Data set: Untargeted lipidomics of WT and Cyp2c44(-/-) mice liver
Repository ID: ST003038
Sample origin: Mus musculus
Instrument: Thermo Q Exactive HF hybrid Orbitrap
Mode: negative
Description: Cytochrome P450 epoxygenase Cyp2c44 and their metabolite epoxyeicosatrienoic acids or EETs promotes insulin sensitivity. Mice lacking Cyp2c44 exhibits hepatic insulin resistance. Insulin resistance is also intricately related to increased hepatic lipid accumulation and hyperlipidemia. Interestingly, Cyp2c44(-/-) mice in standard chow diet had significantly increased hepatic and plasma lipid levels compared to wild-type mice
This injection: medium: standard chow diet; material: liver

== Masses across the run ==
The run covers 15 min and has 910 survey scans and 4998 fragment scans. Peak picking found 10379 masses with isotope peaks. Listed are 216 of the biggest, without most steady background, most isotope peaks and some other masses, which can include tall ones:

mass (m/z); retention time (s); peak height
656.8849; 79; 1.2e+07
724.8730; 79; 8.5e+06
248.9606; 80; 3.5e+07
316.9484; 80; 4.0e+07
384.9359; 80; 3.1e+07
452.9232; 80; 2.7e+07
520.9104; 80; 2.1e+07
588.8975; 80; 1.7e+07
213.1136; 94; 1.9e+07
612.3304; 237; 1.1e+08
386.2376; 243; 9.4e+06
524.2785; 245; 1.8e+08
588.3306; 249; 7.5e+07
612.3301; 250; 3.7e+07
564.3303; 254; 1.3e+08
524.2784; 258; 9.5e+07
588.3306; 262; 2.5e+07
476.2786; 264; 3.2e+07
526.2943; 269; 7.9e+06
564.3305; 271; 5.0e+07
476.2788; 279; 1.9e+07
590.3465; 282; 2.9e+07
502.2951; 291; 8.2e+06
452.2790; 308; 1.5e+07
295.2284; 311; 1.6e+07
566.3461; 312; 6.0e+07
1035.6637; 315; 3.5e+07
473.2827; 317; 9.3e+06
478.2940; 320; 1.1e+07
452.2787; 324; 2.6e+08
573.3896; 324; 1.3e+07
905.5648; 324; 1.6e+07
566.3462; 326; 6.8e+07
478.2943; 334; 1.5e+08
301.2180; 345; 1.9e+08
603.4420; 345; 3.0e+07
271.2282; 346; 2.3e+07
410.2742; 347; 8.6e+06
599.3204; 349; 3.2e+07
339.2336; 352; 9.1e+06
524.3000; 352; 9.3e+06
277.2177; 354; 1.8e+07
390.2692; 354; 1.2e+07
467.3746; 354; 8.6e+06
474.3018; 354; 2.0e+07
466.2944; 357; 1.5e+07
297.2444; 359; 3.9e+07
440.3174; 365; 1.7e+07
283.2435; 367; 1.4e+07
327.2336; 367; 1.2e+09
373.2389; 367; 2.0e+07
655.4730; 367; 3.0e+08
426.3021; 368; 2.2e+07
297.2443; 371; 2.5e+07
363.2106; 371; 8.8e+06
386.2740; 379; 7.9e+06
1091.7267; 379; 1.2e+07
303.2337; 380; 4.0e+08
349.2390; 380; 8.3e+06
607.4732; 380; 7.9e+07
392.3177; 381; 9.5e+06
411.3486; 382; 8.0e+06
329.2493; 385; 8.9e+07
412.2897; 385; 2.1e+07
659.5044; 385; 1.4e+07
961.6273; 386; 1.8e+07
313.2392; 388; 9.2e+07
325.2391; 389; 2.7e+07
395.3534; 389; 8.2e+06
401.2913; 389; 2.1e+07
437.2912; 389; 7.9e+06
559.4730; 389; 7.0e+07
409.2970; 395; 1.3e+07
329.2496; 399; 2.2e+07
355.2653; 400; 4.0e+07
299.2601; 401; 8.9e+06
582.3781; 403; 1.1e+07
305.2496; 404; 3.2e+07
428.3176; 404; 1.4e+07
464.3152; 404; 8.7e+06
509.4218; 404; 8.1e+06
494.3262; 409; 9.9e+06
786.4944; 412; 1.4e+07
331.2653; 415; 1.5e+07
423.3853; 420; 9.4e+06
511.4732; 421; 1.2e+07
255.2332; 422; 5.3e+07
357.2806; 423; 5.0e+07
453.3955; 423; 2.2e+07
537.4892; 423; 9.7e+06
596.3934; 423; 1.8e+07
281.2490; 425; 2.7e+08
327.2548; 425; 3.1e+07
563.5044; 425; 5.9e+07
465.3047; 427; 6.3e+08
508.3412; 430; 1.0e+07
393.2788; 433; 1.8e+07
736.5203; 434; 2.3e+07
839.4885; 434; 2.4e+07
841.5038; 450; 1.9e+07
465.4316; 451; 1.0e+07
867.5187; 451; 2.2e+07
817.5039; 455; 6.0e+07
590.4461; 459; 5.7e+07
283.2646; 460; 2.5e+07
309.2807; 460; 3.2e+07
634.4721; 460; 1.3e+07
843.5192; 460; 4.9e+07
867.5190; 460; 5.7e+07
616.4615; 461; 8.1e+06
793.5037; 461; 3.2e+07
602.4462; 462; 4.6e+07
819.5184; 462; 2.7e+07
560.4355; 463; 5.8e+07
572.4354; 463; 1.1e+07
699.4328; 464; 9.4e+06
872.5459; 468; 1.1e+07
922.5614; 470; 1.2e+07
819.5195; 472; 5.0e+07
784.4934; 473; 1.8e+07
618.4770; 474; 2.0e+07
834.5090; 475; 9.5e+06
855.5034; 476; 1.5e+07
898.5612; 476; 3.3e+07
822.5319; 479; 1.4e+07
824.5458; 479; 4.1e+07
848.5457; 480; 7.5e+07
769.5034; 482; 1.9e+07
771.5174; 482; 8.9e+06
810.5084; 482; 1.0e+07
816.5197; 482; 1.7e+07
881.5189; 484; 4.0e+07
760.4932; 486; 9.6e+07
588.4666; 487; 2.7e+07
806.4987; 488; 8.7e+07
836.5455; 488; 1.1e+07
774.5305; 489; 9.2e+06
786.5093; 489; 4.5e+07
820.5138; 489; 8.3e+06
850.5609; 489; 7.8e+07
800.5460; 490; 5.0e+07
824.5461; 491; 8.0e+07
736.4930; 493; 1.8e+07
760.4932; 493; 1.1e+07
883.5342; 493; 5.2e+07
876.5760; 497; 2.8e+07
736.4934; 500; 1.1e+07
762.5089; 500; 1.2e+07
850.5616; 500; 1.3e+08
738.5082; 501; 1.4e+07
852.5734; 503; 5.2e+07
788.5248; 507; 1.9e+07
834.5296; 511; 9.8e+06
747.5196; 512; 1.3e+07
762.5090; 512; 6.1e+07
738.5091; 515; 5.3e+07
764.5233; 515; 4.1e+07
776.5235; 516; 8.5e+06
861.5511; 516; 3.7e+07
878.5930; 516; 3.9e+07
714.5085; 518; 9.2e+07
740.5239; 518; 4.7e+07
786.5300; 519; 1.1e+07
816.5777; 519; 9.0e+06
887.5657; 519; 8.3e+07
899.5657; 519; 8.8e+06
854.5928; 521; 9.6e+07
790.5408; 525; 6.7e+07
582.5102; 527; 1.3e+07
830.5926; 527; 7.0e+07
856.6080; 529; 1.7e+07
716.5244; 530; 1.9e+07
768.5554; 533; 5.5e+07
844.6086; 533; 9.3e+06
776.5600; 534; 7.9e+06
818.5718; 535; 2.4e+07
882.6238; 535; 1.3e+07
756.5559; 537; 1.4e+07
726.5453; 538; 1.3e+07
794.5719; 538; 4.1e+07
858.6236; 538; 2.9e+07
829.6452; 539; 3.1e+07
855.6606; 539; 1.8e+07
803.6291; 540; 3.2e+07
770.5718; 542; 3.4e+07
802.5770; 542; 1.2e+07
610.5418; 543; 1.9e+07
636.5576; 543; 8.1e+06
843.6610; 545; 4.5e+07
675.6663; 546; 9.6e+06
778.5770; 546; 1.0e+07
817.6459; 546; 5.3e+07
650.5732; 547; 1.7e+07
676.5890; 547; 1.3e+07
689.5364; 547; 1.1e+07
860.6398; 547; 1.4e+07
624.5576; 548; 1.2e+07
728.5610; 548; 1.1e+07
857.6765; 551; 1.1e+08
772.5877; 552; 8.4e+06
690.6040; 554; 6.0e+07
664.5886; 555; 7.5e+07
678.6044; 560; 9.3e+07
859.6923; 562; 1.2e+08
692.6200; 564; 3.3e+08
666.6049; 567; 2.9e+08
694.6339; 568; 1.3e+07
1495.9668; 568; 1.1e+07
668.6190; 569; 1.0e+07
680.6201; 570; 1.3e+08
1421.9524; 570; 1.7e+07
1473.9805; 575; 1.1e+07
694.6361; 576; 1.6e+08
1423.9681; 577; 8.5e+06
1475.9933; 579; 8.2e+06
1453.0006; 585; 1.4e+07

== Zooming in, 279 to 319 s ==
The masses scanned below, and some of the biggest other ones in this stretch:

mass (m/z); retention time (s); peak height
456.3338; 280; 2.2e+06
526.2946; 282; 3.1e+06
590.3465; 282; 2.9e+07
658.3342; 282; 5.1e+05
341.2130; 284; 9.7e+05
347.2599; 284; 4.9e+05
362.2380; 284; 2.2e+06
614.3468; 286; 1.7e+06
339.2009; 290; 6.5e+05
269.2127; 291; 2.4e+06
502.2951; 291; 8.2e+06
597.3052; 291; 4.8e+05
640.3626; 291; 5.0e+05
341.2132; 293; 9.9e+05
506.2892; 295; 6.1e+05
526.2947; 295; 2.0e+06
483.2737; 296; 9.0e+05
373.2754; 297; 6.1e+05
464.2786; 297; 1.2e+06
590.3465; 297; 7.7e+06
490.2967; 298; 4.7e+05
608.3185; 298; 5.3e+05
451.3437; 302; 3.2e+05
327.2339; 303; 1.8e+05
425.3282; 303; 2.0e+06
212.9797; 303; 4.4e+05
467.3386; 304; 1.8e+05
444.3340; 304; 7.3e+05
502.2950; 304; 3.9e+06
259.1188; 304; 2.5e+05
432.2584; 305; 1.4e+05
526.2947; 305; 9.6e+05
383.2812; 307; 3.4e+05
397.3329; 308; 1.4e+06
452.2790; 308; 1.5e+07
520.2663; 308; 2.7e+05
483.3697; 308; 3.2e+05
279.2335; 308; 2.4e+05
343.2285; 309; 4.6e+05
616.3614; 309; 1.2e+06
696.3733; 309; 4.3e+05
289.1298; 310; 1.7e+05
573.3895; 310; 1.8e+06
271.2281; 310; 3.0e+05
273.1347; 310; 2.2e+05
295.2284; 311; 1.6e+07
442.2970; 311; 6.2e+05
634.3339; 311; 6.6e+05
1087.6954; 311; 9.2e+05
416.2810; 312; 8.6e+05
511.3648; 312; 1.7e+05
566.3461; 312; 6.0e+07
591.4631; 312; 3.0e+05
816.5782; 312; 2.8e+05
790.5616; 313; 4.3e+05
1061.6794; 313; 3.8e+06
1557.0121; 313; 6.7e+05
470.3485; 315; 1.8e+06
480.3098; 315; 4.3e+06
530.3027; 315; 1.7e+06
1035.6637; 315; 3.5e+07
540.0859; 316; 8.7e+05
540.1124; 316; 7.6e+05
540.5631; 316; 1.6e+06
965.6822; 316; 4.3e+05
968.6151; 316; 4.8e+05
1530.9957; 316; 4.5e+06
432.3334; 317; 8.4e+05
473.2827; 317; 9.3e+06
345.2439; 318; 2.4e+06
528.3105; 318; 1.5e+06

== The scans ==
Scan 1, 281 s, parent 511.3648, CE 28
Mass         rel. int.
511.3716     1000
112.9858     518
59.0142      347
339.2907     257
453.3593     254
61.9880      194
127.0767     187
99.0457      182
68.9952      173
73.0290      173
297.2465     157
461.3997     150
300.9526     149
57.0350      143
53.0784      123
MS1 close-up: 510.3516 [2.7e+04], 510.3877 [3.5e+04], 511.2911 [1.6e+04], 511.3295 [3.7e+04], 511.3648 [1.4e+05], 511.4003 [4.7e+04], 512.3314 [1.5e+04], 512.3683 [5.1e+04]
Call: Low-mass fragments fit 127.0767 C7H11O2-, 99.0457 C5H7O2-, 59.0142 C2H3O2-, 57.0350 C3H5O-. No confident formula. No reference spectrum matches.

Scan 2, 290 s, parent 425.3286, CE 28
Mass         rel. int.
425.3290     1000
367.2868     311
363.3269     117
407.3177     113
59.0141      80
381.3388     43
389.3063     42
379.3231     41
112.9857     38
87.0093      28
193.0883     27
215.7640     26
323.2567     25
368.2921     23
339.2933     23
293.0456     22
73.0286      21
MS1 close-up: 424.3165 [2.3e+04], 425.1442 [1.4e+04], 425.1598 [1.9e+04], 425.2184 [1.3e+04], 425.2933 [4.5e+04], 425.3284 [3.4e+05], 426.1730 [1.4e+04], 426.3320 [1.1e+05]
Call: Ion formula probably C25H45O5-. Estimated probability 0.58.
Fragment ions: 425.3290: precursor | 407.3177: C25H43O4- | 389.3063: C25H41O3- | 381.3388: C24H45O3- | 379.3231: C24H43O3- | 367.2868: C22H39O4- | 363.3269: C24H43O2- | 87.0093: C3H3O3- | 73.0286: C3H5O2- | 59.0141: C2H3O2-

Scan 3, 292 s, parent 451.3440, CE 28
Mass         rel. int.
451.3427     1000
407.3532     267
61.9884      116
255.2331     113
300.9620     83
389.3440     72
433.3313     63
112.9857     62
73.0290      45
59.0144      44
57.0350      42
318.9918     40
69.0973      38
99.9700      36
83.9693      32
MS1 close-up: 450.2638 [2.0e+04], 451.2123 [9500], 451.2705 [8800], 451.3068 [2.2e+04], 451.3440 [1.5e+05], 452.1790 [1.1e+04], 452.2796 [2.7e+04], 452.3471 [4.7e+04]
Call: Ion formula probably C27H47O5-. Estimated probability 0.78.
Fragment ions: 451.3427: precursor | 433.3313: C27H45O4- | 407.3532: C26H47O3- | 389.3440: C26H45O2- | 255.2331: C16H31O2- | 73.0290: C3H5O2- | 59.0144: C2H3O2- | 57.0350: C3H5O-

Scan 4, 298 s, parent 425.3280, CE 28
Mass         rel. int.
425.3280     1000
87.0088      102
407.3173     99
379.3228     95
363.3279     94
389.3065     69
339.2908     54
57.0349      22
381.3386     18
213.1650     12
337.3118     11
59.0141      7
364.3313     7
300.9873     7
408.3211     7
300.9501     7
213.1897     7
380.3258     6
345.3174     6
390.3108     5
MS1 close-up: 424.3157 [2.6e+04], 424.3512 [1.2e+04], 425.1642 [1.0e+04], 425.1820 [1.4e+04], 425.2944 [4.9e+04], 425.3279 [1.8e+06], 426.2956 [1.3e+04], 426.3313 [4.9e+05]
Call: Ion formula C25H45O5-; adduct and structure open. Estimated probability 0.99.
Fragment ions: 425.3280: precursor | 407.3173: C25H43O4- | 389.3065: C25H41O3- | 381.3386: C24H45O3- | 379.3228: C24H43O3- | 363.3279: C24H43O2- | 345.3174: C24H41O- | 339.2908: C21H39O3- | 337.3118: C22H41O2- | 213.1650: C16H21- | 87.0088: C3H3O3- | 59.0141: C2H3O2- | 57.0349: C3H5O-

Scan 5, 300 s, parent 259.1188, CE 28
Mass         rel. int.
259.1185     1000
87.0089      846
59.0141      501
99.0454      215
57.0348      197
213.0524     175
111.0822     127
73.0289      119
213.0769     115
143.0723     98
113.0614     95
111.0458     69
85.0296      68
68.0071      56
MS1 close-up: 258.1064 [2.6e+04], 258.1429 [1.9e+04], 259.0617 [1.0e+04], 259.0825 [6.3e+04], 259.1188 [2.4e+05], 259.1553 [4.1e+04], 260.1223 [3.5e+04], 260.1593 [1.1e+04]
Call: Ion formula C12H19O6-; adduct and structure open. Estimated probability 1.00.
Fragment ions: 259.1185: precursor | 213.0769: C10H13O5- | 143.0723: C7H11O3- | 113.0614: C6H9O2- | 111.0822: C7H11O- | 111.0458: C6H7O2- | 99.0454: C5H7O2- | 87.0089: C3H3O3- | 85.0296: C4H5O2- | 73.0289: C3H5O2- | 59.0141: C2H3O2- | 57.0348: C3H5O-

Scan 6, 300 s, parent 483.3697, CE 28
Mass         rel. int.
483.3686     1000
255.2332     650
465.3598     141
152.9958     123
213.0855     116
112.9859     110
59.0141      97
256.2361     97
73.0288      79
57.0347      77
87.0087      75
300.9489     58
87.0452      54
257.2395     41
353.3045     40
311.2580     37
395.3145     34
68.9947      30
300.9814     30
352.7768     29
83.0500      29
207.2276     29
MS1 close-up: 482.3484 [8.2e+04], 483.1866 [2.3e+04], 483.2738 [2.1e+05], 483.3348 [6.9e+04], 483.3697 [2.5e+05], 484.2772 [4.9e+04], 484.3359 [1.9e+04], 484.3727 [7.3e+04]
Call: Ion formula C28H51O6-; adduct and structure open. Estimated probability 0.98.
Fragment ions: 483.3686: precursor | 465.3598: C28H49O5- | 255.2332: C16H31O2- | 87.0452: C4H7O2- | 87.0087: C3H3O3- | 83.0500: C5H7O- | 73.0288: C3H5O2- | 59.0141: C2H3O2- | 57.0347: C3H5O-

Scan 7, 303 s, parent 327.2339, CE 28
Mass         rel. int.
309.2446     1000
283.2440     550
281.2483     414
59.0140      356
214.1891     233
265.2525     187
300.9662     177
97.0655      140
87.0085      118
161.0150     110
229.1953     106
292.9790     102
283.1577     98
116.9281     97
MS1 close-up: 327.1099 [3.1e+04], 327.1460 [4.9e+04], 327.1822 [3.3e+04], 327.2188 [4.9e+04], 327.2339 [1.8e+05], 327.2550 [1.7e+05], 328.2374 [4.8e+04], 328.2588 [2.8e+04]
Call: Ion formula probably C22H31O2-. The spectrum may be mixed.

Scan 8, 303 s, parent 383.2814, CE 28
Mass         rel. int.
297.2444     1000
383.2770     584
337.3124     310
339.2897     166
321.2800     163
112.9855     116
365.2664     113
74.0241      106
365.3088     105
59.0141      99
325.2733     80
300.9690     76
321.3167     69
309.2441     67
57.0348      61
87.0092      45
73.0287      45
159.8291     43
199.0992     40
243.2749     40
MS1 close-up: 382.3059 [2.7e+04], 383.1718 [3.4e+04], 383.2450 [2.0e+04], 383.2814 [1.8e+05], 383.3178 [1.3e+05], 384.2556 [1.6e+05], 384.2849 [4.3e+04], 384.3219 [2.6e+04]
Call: Low-mass fragments fit 59.0141 C2H3O2-, 57.0348 C3H5O-. No confident formula. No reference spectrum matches. The spectrum may be mixed.

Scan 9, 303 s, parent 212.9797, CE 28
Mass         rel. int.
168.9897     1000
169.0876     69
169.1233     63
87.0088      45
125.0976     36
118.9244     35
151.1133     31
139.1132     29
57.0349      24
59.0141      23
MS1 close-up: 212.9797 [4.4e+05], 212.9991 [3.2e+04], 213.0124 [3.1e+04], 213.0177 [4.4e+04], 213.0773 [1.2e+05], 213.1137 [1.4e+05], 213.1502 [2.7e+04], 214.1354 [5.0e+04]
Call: Likely PFBA, O=C(O)C(F)(F)C(F)(F)C(F)(F)F or a close isomer (C4HF7O2, [M-H]-). Estimated probability 0.85. Class: Alkyl halides. The spectrum may be mixed.
Ranked candidates for C4HF7O2 [M-H]-: PFBA, O=C(O)C(F)(F)C(F)(F)C(F)(F)F: 0.49 | other: 0.51
Fragment ions: 168.9897: C3F7-

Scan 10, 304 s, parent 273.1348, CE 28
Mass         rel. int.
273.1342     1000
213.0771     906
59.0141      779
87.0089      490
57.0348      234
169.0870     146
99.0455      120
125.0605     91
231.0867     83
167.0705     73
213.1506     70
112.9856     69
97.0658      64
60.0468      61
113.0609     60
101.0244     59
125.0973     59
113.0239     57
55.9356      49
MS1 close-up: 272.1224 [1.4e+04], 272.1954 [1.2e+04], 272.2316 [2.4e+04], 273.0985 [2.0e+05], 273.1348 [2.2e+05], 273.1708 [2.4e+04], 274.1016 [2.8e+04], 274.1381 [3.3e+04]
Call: Ion formula C13H21O6-; adduct and structure open. Estimated probability 1.00.
Fragment ions: 273.1342: precursor | 213.0771: C10H13O5- | 169.0870: C9H13O3- | 125.0973: C8H13O- | 125.0605: C7H9O2- | 113.0609: C6H9O2- | 113.0239: C5H5O3- | 101.0244: C4H5O3- | 99.0455: C5H7O2- | 97.0658: C6H9O- | 87.0089: C3H3O3- | 59.0141: C2H3O2- | 57.0348: C3H5O-

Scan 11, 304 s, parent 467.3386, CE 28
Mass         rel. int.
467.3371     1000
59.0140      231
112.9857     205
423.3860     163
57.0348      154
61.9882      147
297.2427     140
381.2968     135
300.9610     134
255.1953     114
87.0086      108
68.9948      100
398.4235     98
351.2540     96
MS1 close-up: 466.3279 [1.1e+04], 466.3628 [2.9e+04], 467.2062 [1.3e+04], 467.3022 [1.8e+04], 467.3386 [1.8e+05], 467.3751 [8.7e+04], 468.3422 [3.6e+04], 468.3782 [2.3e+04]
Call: Ion formula probably C27H47O6-.

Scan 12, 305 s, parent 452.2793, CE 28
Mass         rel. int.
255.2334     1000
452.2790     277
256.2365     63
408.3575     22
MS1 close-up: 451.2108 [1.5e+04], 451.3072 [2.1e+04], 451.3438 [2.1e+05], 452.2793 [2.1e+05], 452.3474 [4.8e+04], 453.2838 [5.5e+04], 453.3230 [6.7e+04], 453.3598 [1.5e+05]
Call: Level 3: LPE 16:0 | C21H44NO7P | [M-H]-.
Fragment ions: 452.2790: precursor | 255.2334: C16H31O2-

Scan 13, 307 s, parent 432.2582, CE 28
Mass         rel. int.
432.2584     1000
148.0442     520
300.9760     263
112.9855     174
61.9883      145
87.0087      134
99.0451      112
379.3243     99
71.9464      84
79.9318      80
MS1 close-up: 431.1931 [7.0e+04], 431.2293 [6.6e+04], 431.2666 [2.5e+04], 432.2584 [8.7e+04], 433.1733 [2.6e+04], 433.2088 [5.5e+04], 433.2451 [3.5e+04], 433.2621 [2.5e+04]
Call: Ion formula probably C25H38NO3S-. Estimated probability 0.58.
Fragment ions: 432.2584: precursor | 148.0442: C5H10NO2S- | 99.0451: C5H7O2- | 87.0087: C3H3O3-

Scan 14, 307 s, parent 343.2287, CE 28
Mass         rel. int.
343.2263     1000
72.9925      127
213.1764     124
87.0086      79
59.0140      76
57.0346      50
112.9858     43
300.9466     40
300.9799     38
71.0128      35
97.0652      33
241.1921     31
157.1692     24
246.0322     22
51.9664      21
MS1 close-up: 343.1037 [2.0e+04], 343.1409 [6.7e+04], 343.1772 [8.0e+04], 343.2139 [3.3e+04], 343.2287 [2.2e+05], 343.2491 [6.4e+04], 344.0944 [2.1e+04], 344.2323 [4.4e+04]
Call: Low-mass fragments fit 87.0086 C3H3O3-, 59.0140 C2H3O2-, 57.0346 C3H5O-. No confident formula. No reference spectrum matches. The spectrum may be mixed.

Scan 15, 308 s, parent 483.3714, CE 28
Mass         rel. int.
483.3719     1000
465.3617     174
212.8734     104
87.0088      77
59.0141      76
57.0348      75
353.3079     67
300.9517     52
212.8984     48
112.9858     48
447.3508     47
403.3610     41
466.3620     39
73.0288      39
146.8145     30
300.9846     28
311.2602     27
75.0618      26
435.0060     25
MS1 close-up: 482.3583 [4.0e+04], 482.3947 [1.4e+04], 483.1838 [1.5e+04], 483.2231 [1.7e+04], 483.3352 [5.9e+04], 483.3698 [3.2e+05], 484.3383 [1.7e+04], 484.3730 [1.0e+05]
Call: Ion formula C28H51O6-; adduct and structure open. This scan alone may not settle the call.

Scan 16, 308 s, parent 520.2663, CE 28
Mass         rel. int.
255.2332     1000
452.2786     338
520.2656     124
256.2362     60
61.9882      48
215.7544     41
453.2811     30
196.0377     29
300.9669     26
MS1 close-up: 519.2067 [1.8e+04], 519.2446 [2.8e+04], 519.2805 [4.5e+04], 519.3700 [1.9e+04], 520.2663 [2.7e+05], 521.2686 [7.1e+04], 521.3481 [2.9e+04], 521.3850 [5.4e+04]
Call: Comes out with scan 12, and the two masses fit one molecule, C21H44NO7P, as [M-H]- there and [M-H+HCOONa]- here. A weak lead: LPE 16:0, C21H44NO7P, [M-H+HCOONa]-. Another ion of the same compound would help confirm this. Estimated probability 0.54.
Fragment ions: 520.2656: precursor | 452.2786: C21H43NO7P- | 255.2332: C16H31O2-

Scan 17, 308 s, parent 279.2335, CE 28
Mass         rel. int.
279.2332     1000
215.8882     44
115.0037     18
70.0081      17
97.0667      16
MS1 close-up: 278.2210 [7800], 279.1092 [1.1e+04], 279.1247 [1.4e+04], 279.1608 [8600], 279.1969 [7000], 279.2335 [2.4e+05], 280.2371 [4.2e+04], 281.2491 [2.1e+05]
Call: Ion formula probably C18H31O2-.

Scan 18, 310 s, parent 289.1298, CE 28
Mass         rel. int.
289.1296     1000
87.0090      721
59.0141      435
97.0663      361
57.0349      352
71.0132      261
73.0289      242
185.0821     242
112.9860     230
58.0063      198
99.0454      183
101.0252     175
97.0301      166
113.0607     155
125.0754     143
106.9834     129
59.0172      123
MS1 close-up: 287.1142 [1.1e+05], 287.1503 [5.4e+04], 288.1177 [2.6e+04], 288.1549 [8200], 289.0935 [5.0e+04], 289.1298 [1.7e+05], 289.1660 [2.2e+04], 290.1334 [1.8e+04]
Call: Ion formula probably C13H21O7-. Estimated probability 0.73.
Fragment ions: 289.1296: precursor | 185.0821: C9H13O4- | 113.0607: C6H9O2- | 101.0252: C4H5O3- | 99.0454: C5H7O2- | 97.0663: C6H9O- | 97.0301: C5H5O2- | 87.0090: C3H3O3- | 73.0289: C3H5O2- | 71.0132: C3H3O2- | 59.0141: C2H3O2- | 57.0349: C3H5O-

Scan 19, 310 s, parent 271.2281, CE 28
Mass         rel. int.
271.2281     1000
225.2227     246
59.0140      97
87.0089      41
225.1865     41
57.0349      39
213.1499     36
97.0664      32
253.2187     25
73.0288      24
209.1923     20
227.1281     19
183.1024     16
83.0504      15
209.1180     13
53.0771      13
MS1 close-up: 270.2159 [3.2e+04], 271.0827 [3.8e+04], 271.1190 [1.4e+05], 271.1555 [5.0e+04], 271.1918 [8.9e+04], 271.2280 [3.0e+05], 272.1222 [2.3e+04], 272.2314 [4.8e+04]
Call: Ion formula probably C16H31O3-. Estimated probability 0.77. The spectrum may be mixed.
Fragment ions: 271.2281: precursor | 253.2187: C16H29O2- | 225.2227: C15H29O- | 225.1865: C14H25O2- | 213.1499: C12H21O3- | 209.1923: C14H25O- | 97.0664: C6H9O- | 87.0089: C3H3O3- | 83.0504: C5H7O- | 73.0288: C3H5O2- | 59.0140: C2H3O2- | 57.0349: C3H5O-

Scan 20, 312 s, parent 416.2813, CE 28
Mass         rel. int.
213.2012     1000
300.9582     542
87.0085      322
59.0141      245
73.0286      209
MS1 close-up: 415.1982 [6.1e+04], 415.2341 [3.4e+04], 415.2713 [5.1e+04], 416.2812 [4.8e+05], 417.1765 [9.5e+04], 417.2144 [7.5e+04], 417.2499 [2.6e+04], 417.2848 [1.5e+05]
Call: Mass differences fit C8H13NO5 to 213.2012. Low-mass fragments fit 87.0085 C3H3O3-, 59.0141 C2H3O2-. No confident formula. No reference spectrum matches.

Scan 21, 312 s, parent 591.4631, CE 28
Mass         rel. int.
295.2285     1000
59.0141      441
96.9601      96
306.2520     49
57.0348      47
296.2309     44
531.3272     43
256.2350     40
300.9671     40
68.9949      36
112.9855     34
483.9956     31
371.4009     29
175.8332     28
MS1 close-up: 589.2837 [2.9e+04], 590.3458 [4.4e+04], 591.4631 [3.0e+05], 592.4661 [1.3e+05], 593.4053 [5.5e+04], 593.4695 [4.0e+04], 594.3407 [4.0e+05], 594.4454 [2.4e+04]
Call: Ion formula probably C36H63O6-. Estimated probability 0.82.
Fragment ions: 295.2285: C18H31O3- | 59.0141: C2H3O2- | 57.0348: C3H5O-

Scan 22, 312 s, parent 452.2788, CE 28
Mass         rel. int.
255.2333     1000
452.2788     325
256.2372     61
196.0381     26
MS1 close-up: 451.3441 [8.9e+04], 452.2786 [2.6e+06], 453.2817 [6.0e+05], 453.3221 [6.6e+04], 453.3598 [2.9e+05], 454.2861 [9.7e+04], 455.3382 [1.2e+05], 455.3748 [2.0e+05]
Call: Fragments are those of a lysophosphatidylethanolamine. Mass fits LPE 16:0, C21H44NO7P, as [M-H]-.
Fragment ions: 452.2788: precursor | 255.2333: C16H31O2-

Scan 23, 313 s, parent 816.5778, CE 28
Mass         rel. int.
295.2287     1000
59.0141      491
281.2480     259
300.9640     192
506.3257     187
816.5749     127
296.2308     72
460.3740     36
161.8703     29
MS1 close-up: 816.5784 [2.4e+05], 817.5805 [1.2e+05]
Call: Ion formula probably C44H83NO10P-.
Fragment ions: 816.5749: precursor | 506.3257: C25H49NO7P- | 295.2287: C18H31O3- | 281.2480: C18H33O2- | 59.0141: C2H3O2-

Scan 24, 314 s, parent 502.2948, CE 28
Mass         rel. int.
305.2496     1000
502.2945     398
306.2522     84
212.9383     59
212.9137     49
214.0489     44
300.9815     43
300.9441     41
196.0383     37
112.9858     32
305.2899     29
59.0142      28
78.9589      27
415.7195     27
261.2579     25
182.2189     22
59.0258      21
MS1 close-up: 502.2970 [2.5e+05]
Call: Level 3: LPE 20:3 | C25H46NO7P | [M-H]-.
Fragment ions: 502.2945: precursor | 305.2496: C20H33O2- | 214.0489: C5H13NO6P-

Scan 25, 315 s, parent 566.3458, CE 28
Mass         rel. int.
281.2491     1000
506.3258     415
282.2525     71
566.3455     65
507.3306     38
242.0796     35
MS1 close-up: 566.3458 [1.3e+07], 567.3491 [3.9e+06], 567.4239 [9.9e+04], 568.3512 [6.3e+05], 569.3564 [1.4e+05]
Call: lysophosphatidylcholine; LPC 18:1; C26H52NO7P; [M+HCOO]-.
Fragment ions: 566.3455: precursor | 506.3258: C25H49NO7P- | 281.2491: C18H33O2-

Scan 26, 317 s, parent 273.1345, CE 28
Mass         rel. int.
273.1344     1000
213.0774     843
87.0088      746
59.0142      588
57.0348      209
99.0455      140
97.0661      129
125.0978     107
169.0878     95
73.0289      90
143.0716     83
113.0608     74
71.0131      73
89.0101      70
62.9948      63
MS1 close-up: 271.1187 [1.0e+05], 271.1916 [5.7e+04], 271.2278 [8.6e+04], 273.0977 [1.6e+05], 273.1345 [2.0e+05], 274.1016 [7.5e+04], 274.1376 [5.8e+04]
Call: Ion formula C13H21O6-; adduct and structure open. Estimated probability 1.00.
Fragment ions: 273.1344: precursor | 213.0774: C10H13O5- | 169.0878: C9H13O3- | 143.0716: C7H11O3- | 125.0978: C8H13O- | 113.0608: C6H9O2- | 99.0455: C5H7O2- | 97.0661: C6H9O- | 87.0088: C3H3O3- | 73.0289: C3H5O2- | 71.0131: C3H3O2- | 59.0142: C2H3O2- | 57.0348: C3H5O-

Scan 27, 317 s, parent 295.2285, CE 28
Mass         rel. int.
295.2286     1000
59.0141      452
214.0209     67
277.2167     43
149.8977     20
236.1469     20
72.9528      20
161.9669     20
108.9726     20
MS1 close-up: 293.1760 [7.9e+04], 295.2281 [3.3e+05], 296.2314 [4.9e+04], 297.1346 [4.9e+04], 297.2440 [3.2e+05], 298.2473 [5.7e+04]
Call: Ion formula C18H31O3-; adduct and structure open. Estimated probability 0.98.
Fragment ions: 295.2286: precursor | 277.2167: C18H29O2- | 59.0141: C2H3O2-

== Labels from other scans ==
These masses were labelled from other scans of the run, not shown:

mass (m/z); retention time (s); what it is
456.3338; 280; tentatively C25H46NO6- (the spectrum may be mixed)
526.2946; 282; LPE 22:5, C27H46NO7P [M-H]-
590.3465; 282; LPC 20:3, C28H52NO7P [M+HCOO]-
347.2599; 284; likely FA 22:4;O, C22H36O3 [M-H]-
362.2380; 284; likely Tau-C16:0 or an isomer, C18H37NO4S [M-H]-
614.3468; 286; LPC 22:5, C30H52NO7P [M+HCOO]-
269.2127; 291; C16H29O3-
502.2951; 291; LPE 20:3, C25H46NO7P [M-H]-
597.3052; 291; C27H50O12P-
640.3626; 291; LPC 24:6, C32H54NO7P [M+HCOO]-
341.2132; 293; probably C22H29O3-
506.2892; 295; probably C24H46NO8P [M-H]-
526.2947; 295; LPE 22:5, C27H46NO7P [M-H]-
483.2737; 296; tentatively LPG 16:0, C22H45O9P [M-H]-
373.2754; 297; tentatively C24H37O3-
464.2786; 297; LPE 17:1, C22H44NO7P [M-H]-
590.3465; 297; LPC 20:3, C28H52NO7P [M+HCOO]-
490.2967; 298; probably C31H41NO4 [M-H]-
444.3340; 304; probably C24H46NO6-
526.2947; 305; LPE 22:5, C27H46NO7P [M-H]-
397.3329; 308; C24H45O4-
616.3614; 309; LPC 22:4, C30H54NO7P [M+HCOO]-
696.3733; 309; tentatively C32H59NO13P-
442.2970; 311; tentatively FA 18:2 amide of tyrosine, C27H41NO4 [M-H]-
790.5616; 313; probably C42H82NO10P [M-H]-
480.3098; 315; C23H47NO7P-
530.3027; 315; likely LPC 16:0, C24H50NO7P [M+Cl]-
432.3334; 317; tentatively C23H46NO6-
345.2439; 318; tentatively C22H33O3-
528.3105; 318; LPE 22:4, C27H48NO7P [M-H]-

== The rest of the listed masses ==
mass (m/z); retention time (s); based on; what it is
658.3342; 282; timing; probably [M+HCOO+HCOONa]- of the molecule that gives 590.3465 (LPC 20:3)
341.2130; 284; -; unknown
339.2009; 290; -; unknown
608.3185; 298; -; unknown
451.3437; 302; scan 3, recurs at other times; tentatively C27H47O5- (perhaps background, or a peak's tail)
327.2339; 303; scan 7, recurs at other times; tentatively C22H31O2- (the spectrum may be mixed) (perhaps background, or a peak's tail)
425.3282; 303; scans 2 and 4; tentatively C25H45O5-
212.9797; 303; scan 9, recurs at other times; likely PFBA or an isomer, C4HF7O2 [M-H]- (the spectrum may be mixed), usually a lab contaminant (perhaps background, or a peak's tail)
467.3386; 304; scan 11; tentatively C27H47O6-
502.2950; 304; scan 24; LPE 20:3, C25H46NO7P [M-H]-
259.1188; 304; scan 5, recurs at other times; C12H19O6- (perhaps background, or a peak's tail)
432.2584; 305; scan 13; tentatively C25H38NO3S-
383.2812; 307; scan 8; unknown
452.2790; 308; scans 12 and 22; LPE 16:0, C21H44NO7P [M-H]-
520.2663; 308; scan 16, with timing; probably [M-H+HCOONa]- of the molecule that gives 452.2790 (LPE 16:0)
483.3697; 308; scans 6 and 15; C28H51O6-
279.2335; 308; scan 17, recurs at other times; tentatively C18H31O2- (perhaps background, or a peak's tail)
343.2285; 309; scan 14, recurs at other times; unknown (perhaps background, or a peak's tail)
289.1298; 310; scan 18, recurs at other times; tentatively C13H21O7- (perhaps background, or a peak's tail)
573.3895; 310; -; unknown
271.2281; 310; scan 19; tentatively C16H31O3- (the spectrum may be mixed)
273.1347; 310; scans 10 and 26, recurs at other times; C13H21O6- (perhaps background, or a peak's tail)
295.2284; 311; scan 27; C18H31O3-
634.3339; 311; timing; probably [M+HCOO+HCOONa]- of the molecule that gives 566.3461 (LPC 18:1)
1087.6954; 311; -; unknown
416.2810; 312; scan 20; unknown
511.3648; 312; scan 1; unknown
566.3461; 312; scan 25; LPC 18:1, C26H52NO7P [M+HCOO]-
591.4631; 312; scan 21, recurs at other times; tentatively C36H63O6- (perhaps background, or a peak's tail)
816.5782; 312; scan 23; tentatively C44H83NO10P-
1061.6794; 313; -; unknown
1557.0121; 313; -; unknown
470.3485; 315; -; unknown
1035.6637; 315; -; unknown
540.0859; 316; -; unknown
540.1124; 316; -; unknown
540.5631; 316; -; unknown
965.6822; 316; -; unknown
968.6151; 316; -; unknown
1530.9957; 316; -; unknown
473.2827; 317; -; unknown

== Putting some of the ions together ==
- At 282 s, 2 masses probably come from one molecule, LPC 20:3 (C28H52NO7P): 590.3465 [M+HCOO]- and 658.3342 [M+HCOO+HCOONa]-.
- At 308 s, 2 masses probably come from one molecule, LPE 16:0 (C21H44NO7P): 452.2790 [M-H]- and 520.2663 [M-H+HCOONa]-.
- At 312 s, 2 masses probably come from one molecule, LPC 18:1 (C26H52NO7P): 566.3461 [M+HCOO]- and 634.3339 [M+HCOO+HCOONa]-.